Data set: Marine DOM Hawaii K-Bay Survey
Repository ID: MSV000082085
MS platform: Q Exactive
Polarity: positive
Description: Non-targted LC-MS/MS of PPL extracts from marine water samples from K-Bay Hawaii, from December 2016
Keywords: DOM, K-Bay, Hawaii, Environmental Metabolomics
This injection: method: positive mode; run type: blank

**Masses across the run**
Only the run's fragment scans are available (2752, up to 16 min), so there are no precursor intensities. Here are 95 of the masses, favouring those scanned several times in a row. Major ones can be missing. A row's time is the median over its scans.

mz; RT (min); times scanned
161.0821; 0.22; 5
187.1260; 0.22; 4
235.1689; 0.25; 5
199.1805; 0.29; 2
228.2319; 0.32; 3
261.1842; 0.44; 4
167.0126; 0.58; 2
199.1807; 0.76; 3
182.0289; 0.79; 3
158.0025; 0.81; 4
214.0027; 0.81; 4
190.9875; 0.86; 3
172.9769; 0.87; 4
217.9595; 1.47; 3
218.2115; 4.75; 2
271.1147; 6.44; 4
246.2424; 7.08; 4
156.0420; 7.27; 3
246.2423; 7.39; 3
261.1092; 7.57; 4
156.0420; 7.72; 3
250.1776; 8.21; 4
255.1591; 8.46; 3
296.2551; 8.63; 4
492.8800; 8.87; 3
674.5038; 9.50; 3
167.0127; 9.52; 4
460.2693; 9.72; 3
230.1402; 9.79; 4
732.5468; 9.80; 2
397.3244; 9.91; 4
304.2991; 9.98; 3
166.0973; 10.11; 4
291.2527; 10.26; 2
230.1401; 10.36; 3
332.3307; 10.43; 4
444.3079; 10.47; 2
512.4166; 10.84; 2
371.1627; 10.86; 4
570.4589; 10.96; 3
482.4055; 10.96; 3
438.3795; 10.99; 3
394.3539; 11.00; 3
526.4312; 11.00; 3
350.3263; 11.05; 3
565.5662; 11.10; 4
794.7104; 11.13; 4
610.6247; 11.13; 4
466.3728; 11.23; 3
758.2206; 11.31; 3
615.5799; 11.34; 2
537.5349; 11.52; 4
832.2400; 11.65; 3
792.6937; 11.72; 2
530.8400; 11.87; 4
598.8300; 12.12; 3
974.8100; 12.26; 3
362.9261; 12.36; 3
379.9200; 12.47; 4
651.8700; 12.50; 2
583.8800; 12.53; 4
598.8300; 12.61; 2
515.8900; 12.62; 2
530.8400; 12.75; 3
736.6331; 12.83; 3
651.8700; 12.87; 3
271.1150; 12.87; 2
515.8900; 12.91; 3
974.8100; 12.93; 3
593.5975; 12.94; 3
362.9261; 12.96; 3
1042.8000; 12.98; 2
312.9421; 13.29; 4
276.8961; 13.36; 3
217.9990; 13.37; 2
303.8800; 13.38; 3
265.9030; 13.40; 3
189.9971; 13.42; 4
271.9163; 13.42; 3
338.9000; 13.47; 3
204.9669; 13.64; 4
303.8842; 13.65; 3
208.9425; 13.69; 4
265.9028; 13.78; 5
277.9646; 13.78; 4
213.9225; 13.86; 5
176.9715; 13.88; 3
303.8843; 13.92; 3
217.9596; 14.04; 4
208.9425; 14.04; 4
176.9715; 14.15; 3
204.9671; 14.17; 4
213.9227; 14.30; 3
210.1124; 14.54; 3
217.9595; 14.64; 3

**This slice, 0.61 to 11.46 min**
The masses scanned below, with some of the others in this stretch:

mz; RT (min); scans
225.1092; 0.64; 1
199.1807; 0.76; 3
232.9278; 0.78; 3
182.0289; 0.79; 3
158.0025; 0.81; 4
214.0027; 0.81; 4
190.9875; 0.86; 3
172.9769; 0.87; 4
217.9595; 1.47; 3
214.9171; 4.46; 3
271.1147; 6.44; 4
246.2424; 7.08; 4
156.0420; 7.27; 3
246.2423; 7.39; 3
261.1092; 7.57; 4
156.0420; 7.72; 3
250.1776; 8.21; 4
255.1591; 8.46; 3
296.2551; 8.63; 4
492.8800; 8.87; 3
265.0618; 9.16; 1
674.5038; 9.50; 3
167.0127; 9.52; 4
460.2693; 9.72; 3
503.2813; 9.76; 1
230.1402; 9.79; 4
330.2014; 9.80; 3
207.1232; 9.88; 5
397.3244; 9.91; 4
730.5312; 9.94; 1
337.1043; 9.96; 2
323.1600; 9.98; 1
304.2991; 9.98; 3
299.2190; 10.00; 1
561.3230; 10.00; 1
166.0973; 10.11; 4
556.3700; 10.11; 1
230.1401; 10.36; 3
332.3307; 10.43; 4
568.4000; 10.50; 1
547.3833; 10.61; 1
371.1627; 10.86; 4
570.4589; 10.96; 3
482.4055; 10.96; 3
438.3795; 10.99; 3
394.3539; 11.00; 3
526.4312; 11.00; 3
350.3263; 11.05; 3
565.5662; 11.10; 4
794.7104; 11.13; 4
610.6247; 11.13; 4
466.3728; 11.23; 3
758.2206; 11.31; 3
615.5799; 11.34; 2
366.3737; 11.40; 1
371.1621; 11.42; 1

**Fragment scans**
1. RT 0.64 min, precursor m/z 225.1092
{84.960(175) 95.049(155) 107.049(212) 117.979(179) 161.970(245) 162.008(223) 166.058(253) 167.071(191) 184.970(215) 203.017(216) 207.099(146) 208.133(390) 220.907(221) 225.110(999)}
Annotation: Ion formula probably C10H18NaO4+. This spectrum alone may not be enough to confirm it. Much of the strong signal is not assigned to this ion.

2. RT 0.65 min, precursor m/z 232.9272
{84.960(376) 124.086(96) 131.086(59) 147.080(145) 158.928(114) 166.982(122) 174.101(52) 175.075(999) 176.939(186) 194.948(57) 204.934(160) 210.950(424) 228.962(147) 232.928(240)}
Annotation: Losses from the precursor: CO to 204.934, C2H2O3 to 158.928.

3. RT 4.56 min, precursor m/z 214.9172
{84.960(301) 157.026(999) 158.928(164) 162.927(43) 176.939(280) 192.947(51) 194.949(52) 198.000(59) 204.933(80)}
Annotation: Likely inorganic or metal-containing ion.

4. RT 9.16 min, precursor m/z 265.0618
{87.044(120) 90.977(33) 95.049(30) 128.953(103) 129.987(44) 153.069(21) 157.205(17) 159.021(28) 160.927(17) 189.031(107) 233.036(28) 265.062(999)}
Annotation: Ion formula probably C13H14O4P+.

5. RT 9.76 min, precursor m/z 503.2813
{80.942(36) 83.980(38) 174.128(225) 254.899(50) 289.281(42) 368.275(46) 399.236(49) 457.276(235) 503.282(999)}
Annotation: Ion formula probably C23H44NaO10+. This ion alone may not settle the call.

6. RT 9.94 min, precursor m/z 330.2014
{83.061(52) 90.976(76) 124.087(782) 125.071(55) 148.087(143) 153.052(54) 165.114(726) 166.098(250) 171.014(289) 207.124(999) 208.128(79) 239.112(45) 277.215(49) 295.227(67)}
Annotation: Candidate ion formulas, none certain: C15H28N3O5+, score 0.23.

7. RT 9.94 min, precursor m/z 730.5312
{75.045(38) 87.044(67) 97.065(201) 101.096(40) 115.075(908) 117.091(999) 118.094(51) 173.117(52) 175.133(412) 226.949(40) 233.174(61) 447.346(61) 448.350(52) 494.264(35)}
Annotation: Likely formula C36H72O13 ([M+NH4]+, ion C36H76NO13+).
Candidates for C36H72O13 [M+NH4]+, with the chance of each: CC(O)COC(C)COC(C)COC(C)COC(C)COC(C)COC(C)COC(C)COC(C)COC(C)COC(C)COCC1CO1 (in silico): 0.11; other: 0.89
Annotated peaks: 87.044 C4H7O2+; 97.065 C6H9O+; 101.096 C6H13O+; 115.075 C6H11O2+; 117.091 C6H13O2+; 173.117 C9H17O3+; 175.133 C9H19O3+; 233.174 C12H25O4+

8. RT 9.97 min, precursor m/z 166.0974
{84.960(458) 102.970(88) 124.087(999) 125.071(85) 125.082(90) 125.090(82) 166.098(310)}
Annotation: Likely formula C8H11N3O ([M+H]+, ion C8H12N3O+).
Candidates for C8H11N3O [M+H]+, with the chance of each: N-(2,4-diaminophenyl)acetamide, CC(=O)Nc1ccc(N)cc1N: 0.08; CC(=O)Nc1cnc(C)nc1C (in silico): 0.05; N-(2,5-dimethylpyrimidin-4-yl)acetamide, CC(=O)Nc1nc(C)ncc1C (in silico): 0.03; other: 0.84
Annotated peaks: 124.087 C6H10N3+ (C2H2O lost); 125.071 C6H9N2O+ (C2H3N lost); 166.098 C8H12N3O+ (precursor)

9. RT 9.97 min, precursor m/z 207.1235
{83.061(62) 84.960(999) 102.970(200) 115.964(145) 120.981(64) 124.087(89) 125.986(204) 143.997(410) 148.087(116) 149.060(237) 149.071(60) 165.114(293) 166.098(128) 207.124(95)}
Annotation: Ion formula C10H15N4O+; adduct and structure open. This ion alone may not settle the call. Much of the strong signal is not assigned to this ion.

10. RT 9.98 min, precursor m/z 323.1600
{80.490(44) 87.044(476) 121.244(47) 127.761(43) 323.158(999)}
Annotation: Ion formula probably C16H23N2O5+. A better scan would help confirm this.
Annotated peaks: 87.044 C4H7O2+; 323.158 C16H23N2O5+ (precursor)

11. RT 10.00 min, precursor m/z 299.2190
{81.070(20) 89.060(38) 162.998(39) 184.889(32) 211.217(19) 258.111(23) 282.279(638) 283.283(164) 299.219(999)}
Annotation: Ion formula C15H32NaO4+; adduct and structure open. This ion alone may not settle the call.

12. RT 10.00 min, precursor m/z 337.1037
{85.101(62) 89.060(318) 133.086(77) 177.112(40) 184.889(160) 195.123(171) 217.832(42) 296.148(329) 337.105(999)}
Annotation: No confident match or formula.

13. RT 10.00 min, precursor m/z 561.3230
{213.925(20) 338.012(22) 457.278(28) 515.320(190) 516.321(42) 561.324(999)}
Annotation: Losses from the precursor: CH2O2 to 515.320. Candidate ion formulas, none certain: C35H45O6+, score 0.11.

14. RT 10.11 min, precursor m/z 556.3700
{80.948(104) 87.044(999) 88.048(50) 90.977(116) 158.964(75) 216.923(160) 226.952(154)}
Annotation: Ion formula probably C26H54NO11+.
Annotated peaks: 87.044 C4H7O2+

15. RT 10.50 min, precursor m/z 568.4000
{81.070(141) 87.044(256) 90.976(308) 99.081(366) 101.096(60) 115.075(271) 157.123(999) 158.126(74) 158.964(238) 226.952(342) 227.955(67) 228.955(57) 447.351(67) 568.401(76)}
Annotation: Likely formula C28H54O10 ([M+NH4]+, ion C28H58NO10+).
Annotated peaks: 81.070 C6H9+; 87.044 C4H7O2+; 99.081 C6H11O+; 101.096 C6H13O+; 115.075 C6H11O2+; 157.123 C9H17O2+; 568.401 C28H58NO10+ (precursor)

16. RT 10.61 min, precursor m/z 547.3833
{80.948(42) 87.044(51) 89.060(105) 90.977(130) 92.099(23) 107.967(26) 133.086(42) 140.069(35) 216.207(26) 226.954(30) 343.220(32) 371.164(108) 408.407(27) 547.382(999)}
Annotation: Ion formula C27H56NaO9+; adduct and structure open. This ion alone may not settle the call.

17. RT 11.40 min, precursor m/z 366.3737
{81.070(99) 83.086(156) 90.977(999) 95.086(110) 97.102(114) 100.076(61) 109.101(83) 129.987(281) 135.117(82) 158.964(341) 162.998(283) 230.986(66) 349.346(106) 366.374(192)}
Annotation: Ion formula C24H48NO+; adduct and structure open. Much of the strong signal is not assigned to this ion.

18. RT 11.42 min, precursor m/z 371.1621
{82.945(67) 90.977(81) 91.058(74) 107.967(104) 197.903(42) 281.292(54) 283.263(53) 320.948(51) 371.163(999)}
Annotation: Likely siloxane background ion. A better scan would help confirm this.

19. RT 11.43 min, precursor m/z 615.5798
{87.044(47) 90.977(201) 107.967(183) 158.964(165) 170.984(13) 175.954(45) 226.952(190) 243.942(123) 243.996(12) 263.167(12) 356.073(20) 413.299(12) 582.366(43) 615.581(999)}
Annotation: Likely inorganic or metal-containing ion.

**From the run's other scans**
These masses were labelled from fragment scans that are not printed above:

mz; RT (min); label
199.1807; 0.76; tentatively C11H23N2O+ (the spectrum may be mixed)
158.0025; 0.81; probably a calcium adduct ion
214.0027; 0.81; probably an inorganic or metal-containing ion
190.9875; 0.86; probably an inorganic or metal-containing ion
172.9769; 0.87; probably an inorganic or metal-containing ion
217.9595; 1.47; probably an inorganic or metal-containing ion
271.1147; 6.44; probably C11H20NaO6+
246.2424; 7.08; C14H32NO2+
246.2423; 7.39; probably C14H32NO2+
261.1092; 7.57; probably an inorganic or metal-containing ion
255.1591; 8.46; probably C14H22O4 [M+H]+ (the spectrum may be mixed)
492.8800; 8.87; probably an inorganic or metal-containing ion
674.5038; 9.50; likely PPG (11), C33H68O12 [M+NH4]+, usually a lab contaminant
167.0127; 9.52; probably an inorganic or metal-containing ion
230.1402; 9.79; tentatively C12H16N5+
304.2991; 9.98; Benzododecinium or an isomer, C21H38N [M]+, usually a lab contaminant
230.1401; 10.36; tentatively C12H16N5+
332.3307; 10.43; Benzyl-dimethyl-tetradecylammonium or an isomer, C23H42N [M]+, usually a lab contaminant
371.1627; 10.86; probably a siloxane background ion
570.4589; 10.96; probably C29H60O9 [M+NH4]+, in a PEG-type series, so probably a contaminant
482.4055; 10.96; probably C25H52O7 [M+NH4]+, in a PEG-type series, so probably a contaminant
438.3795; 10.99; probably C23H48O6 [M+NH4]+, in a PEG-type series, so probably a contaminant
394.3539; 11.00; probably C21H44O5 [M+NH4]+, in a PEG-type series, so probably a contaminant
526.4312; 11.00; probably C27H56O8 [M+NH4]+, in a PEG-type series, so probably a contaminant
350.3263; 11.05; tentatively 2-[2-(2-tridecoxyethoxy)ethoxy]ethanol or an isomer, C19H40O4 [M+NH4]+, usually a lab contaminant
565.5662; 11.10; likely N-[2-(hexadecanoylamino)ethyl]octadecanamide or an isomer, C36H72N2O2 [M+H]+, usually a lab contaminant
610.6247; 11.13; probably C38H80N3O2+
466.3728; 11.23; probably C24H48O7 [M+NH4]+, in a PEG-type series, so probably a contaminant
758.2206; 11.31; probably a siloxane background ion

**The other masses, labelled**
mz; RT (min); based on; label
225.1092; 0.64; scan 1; tentatively C10H18NaO4+ (the spectrum may be mixed)
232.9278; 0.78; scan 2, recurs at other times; unknown (perhaps background, or a peak's tail)
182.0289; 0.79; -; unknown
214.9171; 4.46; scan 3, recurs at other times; probably an inorganic or metal-containing ion (perhaps background, or a peak's tail)
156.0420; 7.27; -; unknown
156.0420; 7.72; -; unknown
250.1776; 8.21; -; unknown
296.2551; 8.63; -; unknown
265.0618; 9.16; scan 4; tentatively C13H14O4P+
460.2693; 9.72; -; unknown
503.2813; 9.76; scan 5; tentatively C23H44NaO10+
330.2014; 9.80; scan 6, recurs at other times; unknown (perhaps background, or a peak's tail)
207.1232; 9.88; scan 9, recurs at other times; probably C10H15N4O+ (the spectrum may be mixed) (perhaps background, or a peak's tail)
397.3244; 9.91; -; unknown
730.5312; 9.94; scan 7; probably C36H72O13 [M+NH4]+
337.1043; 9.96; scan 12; unknown
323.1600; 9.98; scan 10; tentatively C16H23N2O5+
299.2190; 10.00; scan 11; probably C15H32NaO4+
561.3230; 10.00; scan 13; unknown
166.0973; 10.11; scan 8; probably C8H11N3O [M+H]+
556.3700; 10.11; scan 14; tentatively C26H54NO11+
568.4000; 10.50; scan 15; probably C28H54O10 [M+NH4]+
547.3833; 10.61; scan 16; probably C27H56NaO9+
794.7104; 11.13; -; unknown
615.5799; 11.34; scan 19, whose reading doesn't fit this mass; unknown
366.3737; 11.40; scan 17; probably C24H48NO+ (the spectrum may be mixed)
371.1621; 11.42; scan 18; probably a siloxane background ion